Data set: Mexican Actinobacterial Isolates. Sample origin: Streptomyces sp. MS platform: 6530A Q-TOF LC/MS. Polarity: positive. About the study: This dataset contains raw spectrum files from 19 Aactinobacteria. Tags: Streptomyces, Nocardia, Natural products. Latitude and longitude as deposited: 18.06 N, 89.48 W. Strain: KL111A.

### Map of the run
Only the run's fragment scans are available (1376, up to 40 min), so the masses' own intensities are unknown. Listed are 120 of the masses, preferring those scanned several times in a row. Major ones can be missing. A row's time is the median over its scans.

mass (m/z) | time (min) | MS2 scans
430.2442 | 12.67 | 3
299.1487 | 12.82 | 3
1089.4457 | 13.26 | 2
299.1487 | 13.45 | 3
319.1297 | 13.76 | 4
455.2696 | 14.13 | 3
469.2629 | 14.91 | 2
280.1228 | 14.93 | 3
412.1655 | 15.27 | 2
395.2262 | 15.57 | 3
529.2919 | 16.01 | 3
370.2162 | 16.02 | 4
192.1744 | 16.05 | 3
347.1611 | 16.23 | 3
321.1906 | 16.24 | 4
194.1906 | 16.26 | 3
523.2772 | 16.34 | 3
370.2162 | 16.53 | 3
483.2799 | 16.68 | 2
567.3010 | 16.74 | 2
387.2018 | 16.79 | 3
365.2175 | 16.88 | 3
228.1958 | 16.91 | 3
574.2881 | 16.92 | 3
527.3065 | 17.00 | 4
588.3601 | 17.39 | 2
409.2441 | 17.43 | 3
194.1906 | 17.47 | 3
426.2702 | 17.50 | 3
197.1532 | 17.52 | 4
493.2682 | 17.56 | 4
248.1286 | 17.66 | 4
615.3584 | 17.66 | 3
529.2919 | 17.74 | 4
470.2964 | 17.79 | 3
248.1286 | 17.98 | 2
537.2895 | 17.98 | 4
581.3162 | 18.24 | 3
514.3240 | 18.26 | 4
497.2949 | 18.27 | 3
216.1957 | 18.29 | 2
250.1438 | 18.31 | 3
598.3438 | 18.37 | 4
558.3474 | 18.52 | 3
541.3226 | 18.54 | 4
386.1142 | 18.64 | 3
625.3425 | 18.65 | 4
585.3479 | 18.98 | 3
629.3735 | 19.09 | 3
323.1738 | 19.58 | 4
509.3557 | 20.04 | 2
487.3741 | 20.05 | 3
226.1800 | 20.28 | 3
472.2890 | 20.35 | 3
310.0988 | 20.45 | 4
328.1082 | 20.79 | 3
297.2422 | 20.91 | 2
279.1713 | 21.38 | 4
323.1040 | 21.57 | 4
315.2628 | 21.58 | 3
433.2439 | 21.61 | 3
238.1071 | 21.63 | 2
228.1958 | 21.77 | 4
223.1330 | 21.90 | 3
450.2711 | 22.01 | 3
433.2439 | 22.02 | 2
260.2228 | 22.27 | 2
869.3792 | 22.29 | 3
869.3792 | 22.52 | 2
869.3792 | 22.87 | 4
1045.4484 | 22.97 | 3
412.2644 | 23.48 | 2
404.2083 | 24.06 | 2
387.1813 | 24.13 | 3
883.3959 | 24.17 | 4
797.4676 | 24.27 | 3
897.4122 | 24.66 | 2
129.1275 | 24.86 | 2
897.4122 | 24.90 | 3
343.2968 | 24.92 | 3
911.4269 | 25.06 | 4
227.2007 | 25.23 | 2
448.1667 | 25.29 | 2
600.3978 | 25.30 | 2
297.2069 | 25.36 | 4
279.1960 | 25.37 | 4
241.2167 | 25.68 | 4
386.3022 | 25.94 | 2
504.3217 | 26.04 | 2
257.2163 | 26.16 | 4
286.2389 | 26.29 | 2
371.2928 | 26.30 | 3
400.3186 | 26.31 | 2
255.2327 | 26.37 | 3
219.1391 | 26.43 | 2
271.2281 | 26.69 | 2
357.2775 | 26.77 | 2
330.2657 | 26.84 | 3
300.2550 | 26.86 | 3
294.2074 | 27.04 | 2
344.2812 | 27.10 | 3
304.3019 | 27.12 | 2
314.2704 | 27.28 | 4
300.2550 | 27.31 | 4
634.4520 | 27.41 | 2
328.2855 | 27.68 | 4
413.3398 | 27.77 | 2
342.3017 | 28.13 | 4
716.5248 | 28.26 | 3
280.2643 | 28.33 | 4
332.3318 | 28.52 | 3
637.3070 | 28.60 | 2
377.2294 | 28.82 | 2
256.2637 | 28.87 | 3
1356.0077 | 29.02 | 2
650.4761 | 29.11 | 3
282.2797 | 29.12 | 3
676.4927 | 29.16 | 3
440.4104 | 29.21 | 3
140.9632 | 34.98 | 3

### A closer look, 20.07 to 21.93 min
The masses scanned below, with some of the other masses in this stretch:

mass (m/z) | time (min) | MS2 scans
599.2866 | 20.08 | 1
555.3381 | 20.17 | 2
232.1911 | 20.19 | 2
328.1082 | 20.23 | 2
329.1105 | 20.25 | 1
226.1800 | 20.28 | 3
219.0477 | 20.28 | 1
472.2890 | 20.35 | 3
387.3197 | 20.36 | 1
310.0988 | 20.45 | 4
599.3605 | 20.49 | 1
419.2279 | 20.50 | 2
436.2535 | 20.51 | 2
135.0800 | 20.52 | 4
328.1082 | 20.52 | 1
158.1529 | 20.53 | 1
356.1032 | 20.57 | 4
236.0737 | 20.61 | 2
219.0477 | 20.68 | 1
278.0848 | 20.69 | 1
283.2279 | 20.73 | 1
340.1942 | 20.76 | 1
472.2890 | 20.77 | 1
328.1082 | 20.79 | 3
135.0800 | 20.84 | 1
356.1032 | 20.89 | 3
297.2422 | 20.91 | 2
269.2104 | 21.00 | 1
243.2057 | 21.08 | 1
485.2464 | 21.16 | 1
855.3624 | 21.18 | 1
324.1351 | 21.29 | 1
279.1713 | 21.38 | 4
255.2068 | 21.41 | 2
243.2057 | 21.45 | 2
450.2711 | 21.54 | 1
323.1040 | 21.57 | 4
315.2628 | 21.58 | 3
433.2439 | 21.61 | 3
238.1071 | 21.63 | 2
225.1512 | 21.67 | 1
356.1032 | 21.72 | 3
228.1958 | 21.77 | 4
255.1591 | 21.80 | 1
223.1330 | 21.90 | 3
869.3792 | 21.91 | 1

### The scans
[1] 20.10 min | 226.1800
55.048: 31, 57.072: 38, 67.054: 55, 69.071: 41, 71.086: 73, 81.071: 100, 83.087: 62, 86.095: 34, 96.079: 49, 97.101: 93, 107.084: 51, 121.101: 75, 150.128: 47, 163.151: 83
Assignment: Ion formula C13H24NO2+; adduct and structure open. (p = 0.96).
Peak assignments: 67.054 = C5H7+ | 69.071 = C5H9+ | 71.086 = C5H11+ | 81.071 = C6H9+ | 83.087 = C6H11+ | 86.095 = C5H12N+ | 96.079 = C6H10N+ | 97.101 = C7H13+ | 107.084 = C8H11+ | 121.101 = C9H13+ | 150.128 = C10H16N+ loss of C3H8O2

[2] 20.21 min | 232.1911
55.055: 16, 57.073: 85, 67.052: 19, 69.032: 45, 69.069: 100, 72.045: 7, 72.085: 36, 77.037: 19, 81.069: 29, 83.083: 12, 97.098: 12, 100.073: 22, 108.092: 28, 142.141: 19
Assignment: Ion formula C12H26NO3+; adduct and structure open. (p = 0.98).
Peak assignments: 55.055 = C4H7+ | 67.052 = C5H7+ | 69.032 = C4H5O+ | 69.069 = C5H9+ | 72.045 = C3H6NO+ | 77.037 = C6H5+ | 81.069 = C6H9+

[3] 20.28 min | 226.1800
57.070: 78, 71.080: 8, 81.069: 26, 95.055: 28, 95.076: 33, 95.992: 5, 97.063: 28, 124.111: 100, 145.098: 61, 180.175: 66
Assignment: Tentative composition C13H24NO2+. (p = 0.81).
Peak assignments: 57.070 = C4H9+ | 81.069 = C6H9+ | 97.063 = C6H9O+ | 124.111 = C8H14N+ | 180.175 = C12H22N+ loss of CH2O2

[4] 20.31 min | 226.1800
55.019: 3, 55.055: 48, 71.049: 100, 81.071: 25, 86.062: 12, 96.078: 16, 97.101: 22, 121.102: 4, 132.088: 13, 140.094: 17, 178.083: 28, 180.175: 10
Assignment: Ion C13H24NO2+, likely [M+H]+ of C13H23NO2; structure open. (p = 0.75).
Peak assignments: 55.055 = C4H7+ | 71.049 = C4H7O+ | 81.071 = C6H9+ | 97.101 = C7H13+ | 180.175 = C12H22N+ loss of CH2O2

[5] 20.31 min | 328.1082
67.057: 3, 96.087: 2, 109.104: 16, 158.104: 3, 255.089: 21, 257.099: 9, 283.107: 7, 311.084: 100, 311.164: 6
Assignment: Candidate ion formulas, none certain: C20H14N3O2+, score 0.64; C17H15FN3O3+, score 0.31. If right, neutral C20H13N3O2, [M+H]+. Under C20H14N3O2+: fragments: 311.084 C20H11N2O2+, 255.089 C18H11N2+. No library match.

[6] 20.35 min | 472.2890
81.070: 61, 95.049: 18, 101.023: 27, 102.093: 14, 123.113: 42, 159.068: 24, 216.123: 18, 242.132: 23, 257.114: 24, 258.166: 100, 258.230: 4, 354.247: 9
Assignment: Low-mass fragments fit 102.093 C5H12NO+, 81.070 C6H9+. No confident formula. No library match.

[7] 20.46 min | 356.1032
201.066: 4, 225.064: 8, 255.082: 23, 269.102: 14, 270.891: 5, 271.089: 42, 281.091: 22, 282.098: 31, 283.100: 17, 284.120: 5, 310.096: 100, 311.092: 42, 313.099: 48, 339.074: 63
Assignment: Losses from the precursor: NH3 to 339.074, CH2O2 to 310.096. Candidate ion formulas, none certain: C21H14N3O3+, score 0.51; C16H19N3NaO3S+, score 0.12. Under C21H14N3O3+: fragment formulas: 339.074 C21H11N2O3+, 313.099 C20H13N2O2+, 310.096 C20H12N3O+, 284.120 C19H14N3+, 271.089 C18H11N2O+, 255.082 C19H11O+, 225.064 C13H9N2O2+. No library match.

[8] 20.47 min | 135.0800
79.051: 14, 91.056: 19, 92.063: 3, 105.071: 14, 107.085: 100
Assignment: Ion C9H11O+, likely [M+H]+ of C9H10O; structure open. (p = 0.88).
Candidates for C9H10O [M+H]+, with the chance of each: 3,4-Dimethylbenzaldehyde, Cc1ccc(C=O)cc1C (15%) | 2,4-Dimethylbenzaldehyde, Cc1ccc(C=O)c(C)c1 (7%) | 3,5-Dimethylbenzaldehyde, Cc1cc(C)cc(C=O)c1 (4%) | none of these (74%)
Peak assignments: 105.071 = C8H9+ loss of CH2O | 107.085 = C8H11+ loss of CO

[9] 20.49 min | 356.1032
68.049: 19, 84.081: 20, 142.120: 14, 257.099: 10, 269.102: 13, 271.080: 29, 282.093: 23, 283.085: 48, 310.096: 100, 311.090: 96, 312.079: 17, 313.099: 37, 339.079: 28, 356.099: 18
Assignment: Losses from the precursor: CH2O2 to 310.096. Low-mass fragments fit 84.081 C5H10N+. No confident formula. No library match.

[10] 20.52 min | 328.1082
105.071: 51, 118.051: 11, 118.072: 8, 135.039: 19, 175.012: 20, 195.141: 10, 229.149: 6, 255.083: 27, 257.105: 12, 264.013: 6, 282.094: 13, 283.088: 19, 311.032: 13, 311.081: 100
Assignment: Losses from the precursor: NH3 to 311.081. Candidate ion formulas, none certain: C15H19N3NaO2S+, score 0.11. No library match.

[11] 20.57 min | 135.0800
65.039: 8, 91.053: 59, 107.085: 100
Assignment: Ion C9H11O+, likely [M+H]+ of C9H10O; structure open. (p = 0.82).
Candidates for C9H10O [M+H]+, with the chance of each: 2,4-Dimethylbenzaldehyde, Cc1ccc(C=O)c(C)c1 (23%) | 3,4-Dimethylbenzaldehyde, Cc1ccc(C=O)cc1C (7%) | 3,5-Dimethylbenzaldehyde, Cc1cc(C)cc(C=O)c1 (4%) | none of these (66%)
Peak assignments: 65.039 = C5H5+ loss of C4H6O | 91.053 = C7H7+ loss of C2H4O | 107.085 = C8H11+ loss of CO

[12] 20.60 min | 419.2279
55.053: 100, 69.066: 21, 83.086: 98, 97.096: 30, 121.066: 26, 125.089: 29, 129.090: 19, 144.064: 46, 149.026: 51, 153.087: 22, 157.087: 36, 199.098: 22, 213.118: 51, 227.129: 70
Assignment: Low-mass fragments fit 83.086 C6H11+, 55.053 C4H7+. No confident formula. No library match.

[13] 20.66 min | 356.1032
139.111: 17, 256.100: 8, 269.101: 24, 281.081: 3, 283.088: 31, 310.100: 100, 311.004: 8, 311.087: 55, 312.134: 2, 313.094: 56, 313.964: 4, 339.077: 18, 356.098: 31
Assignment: Losses from the precursor: NH3 to 339.077, HNCO to 313.094. No confident formula. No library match.

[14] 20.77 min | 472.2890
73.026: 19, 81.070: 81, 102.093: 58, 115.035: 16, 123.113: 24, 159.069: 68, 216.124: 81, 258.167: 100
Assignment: Low-mass fragments fit 102.093 C5H12NO+, 81.070 C6H9+. No confident formula. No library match.

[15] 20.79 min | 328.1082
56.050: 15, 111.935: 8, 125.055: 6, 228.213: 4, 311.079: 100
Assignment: Losses from the precursor: NH3 to 311.079. Low-mass fragments fit 56.050 C3H6N+. No confident formula. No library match.

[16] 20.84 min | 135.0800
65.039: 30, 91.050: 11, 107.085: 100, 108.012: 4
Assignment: Ion C9H11O+, likely [M+H]+ of C9H10O; structure open. (p = 0.82).
Candidates for C9H10O [M+H]+, with the chance of each: 2,4-Dimethylbenzaldehyde, Cc1ccc(C=O)c(C)c1 (23%) | 3,4-Dimethylbenzaldehyde, Cc1ccc(C=O)cc1C (7%) | 3,5-Dimethylbenzaldehyde, Cc1cc(C)cc(C=O)c1 (4%) | none of these (66%)
Peak assignments: 65.039 = C5H5+ loss of C4H6O | 107.085 = C8H11+ loss of CO

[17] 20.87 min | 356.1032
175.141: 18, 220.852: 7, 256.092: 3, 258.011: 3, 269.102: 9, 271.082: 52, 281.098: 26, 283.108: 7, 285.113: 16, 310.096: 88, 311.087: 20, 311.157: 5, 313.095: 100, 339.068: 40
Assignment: Losses from the precursor: HNCO to 313.095, CH2O2 to 310.096. No confident formula. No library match.

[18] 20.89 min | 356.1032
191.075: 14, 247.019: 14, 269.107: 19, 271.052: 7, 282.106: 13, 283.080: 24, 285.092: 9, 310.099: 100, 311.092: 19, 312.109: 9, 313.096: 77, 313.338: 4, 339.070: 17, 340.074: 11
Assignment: Losses from the precursor: HNCO to 313.096, CH2O2 to 310.099. No confident formula. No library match.

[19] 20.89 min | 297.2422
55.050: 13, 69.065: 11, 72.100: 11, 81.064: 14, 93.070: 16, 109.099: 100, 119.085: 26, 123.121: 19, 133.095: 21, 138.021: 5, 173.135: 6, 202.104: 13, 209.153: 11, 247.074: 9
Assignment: Tentative composition C18H33O3+. A better scan would help confirm this. Much of the strong signal is not assigned to this ion.

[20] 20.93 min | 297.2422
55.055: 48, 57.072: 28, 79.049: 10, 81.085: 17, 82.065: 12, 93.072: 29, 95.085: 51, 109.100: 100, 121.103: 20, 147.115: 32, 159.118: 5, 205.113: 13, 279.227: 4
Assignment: Tentative composition C18H33O3+. (p = 0.79).
Peak assignments: 55.055 = C4H7+ | 95.085 = C7H11+ | 109.100 = C8H13+ | 121.103 = C9H13+ | 147.115 = C11H15+ | 159.118 = C12H15+

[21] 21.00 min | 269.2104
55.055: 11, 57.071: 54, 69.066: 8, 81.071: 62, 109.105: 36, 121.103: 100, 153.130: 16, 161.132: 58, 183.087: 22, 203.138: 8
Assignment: Low-mass fragments fit 81.071 C6H9+, 57.071 C4H9+, 55.055 C4H7+. No confident formula. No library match.

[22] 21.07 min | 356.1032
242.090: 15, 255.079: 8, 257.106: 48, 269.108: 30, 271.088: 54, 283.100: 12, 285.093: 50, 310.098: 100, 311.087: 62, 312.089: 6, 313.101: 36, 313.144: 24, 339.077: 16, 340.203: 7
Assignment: Losses from the precursor: NH3 to 339.077, CH2O2 to 310.098. Candidate ion formulas, none certain: C18H18N3O3S+, score 0.24. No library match.

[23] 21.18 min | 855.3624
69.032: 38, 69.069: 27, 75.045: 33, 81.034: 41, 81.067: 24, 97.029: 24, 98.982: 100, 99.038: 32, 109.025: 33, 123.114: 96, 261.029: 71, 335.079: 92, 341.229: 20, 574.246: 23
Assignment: Low-mass fragments fit 75.045 C3H7O2+, 69.069 C5H9+. No confident formula. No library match.

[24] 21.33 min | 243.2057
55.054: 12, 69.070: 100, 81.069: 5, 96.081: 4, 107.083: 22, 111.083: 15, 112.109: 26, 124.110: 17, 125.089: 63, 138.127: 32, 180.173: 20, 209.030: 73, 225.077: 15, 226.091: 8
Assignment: Tentative composition C13H27N2O2+. A better scan would help confirm this.

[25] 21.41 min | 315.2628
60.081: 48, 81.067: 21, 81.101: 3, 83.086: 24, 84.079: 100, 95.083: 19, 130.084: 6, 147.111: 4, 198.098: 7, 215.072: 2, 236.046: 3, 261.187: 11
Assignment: Ion C17H35N2O3+, likely [M+H]+ of C17H34N2O3; structure open. (p = 0.90).
Peak assignments: 60.081 = C3H10N+ | 83.086 = C6H11+ | 84.079 = C5H10N+

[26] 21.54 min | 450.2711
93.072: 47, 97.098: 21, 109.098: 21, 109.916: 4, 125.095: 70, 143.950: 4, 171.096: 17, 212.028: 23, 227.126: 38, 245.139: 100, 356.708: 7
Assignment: Tentative composition C21H40NO9+.
Peak assignments: 125.095 = C8H13O+ | 227.126 = C12H19O4+ | 245.139 = C12H21O5+

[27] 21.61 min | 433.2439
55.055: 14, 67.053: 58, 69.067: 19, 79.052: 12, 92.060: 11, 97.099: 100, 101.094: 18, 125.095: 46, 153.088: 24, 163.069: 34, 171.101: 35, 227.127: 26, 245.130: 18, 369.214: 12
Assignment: Ion formula C21H37O9+; adduct and structure open. A better scan would help confirm this. (p = 0.97).
Peak assignments: 55.055 = C4H7+ | 67.053 = C5H7+ | 79.052 = C6H7+ | 101.094 = C6H13O+ | 125.095 = C8H13O+ | 171.101 = C9H15O3+ | 227.127 = C12H19O4+ | 369.214 = C16H33O9+ loss of C5H4

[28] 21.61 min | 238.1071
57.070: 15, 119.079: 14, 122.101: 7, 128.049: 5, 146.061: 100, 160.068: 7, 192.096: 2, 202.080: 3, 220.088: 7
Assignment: Tentative composition C12H16NO4+. (p = 0.74).
Candidates for C12H15NO4 [M+H]+, with the chance of each: CCOC(=O)C1NCC(O)c2cc(O)ccc21 (14%) | none of these (86%)
Peak assignments: 57.070 = C4H9+ | 128.049 = C9H6N+ | 146.061 = C9H8NO+ loss of C3H8O3

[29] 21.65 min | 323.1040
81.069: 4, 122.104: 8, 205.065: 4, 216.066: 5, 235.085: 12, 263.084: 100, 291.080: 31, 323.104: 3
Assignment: [M+H]+ of C18H14N2O4; best candidate, uncertain: COC(=O)c1cc2c([nH]c3ccccc32)c(-c2ccc(CO)o2)n1. (p = 0.57).
Candidates for C18H14N2O4 [M+H]+, with the chance of each: COC(=O)c1cc2c([nH]c3ccccc32)c(-c2ccc(CO)o2)n1 (57%) | none of these (43%)
Peak assignments: 81.069 = C6H9+ | 216.066 = C12H10NO3+ | 235.085 = C15H11N2O+ loss of C3H4O3 | 263.084 = C16H11N2O2+ loss of C2H4O2 | 323.104 = C18H15N2O4+ (precursor)

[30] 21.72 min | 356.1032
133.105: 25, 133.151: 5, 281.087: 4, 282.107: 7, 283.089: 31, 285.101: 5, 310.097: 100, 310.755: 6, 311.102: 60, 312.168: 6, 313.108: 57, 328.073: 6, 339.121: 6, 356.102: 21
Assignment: Ion C16H17F3N3OS+; neutral C16H16F3N3OS, RDBE 9; structure open.
Peak assignments: 281.087 = C14H12F3N2O+ loss of C2H5NS | 311.102 = C15H17F2N2OS+ loss of CFN | 328.073 = C14H13F3N3OS+ loss of C2H4 | 356.102 = C16H17F3N3OS+ (precursor)

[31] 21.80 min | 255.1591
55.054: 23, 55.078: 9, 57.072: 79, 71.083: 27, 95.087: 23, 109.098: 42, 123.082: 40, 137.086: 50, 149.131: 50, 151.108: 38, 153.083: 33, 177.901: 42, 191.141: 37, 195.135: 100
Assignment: Losses from the precursor: CH2O2 + H2O to 191.141. Low-mass fragments fit 95.087 C7H11+, 57.072 C4H9+, 55.054 C4H7+. No confident formula. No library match.

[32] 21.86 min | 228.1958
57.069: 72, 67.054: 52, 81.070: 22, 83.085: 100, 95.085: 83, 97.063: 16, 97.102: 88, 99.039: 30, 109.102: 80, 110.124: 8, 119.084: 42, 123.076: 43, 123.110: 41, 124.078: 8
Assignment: Ion formula C13H26NO2+; adduct and structure open. (p = 0.97).
Peak assignments: 57.069 = C4H9+ | 67.054 = C5H7+ | 81.070 = C6H9+ | 83.085 = C6H11+ | 95.085 = C7H11+ | 97.102 = C7H13+ | 109.102 = C8H13+ | 119.084 = C9H11+

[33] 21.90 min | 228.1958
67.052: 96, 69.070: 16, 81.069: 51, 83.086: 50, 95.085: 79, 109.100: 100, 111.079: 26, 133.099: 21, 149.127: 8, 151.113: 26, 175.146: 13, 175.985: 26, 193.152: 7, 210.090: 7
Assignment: Ion formula C13H26NO2+; adduct and structure open. (p = 1.00).
Peak assignments: 69.070 = C5H9+ | 81.069 = C6H9+ | 83.086 = C6H11+ | 95.085 = C7H11+ | 109.100 = C8H13+ | 111.079 = C7H11O+ | 133.099 = C10H13+ | 151.113 = C10H15O+ | 175.146 = C13H19+ loss of 2 H2O + NH3

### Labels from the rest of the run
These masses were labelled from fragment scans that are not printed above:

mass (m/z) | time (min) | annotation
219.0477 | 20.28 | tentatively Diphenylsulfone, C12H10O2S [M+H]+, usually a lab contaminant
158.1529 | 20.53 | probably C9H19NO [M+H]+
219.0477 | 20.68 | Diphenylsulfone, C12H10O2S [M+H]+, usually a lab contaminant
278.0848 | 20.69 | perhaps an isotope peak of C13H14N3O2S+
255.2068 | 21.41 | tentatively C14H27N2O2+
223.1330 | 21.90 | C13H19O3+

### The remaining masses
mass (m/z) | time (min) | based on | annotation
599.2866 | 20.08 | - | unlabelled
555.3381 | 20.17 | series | probably a PEG-type polymer or detergent, one of a series 44.026 Da apart in neutral mass
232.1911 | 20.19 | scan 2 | C12H26NO3+
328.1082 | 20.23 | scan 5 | unlabelled
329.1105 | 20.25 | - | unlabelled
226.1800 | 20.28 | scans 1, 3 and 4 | probably C13H23NO2 [M+H]+
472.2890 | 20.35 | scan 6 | unlabelled
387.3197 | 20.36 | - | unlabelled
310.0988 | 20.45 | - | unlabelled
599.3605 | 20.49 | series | probably a PEG-type polymer or detergent, one of a series 44.026 Da apart in neutral mass
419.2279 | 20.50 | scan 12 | unlabelled
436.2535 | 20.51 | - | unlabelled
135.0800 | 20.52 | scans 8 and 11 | probably C9H10O [M+H]+
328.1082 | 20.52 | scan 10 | unlabelled
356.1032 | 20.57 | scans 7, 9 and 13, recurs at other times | unlabelled (perhaps background, or a peak's tail)
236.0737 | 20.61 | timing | probably [M+NH4]+ of the molecule that gives 219.0477 (Diphenylsulfone), usually a lab contaminant
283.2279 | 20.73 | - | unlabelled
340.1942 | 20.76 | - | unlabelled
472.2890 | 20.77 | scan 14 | unlabelled
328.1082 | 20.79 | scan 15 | unlabelled
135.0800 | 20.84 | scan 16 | probably C9H10O [M+H]+
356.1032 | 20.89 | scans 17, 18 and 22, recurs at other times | unlabelled (perhaps background, or a peak's tail)
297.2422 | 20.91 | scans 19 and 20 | tentatively C18H33O3+ (the spectrum may be mixed)
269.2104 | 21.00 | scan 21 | unlabelled
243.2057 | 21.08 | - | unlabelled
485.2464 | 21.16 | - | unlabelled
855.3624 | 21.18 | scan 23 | unlabelled
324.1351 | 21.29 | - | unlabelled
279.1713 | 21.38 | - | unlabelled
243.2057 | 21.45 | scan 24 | tentatively C13H27N2O2+
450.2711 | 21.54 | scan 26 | tentatively C21H40NO9+
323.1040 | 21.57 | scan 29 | tentatively COC(=O)c1cc2c([nH]c3ccccc32)c(-c2ccc(CO)o2)n1, C18H14N2O4 [M+H]+
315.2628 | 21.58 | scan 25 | probably C17H34N2O3 [M+H]+
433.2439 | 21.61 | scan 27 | probably C21H37O9+
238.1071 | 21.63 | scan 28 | tentatively C12H16NO4+
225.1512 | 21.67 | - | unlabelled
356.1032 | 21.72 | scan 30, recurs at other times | C16H17F3N3OS+ (perhaps background, or a peak's tail)
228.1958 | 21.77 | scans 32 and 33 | C13H26NO2+
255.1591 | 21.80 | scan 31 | unlabelled
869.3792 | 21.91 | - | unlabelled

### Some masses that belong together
- At 20.68 min, 2 masses probably come from one molecule, Diphenylsulfone (C12H10O2S), usually a lab contaminant: 219.0477 [M+H]+ and 236.0737 [M+NH4]+.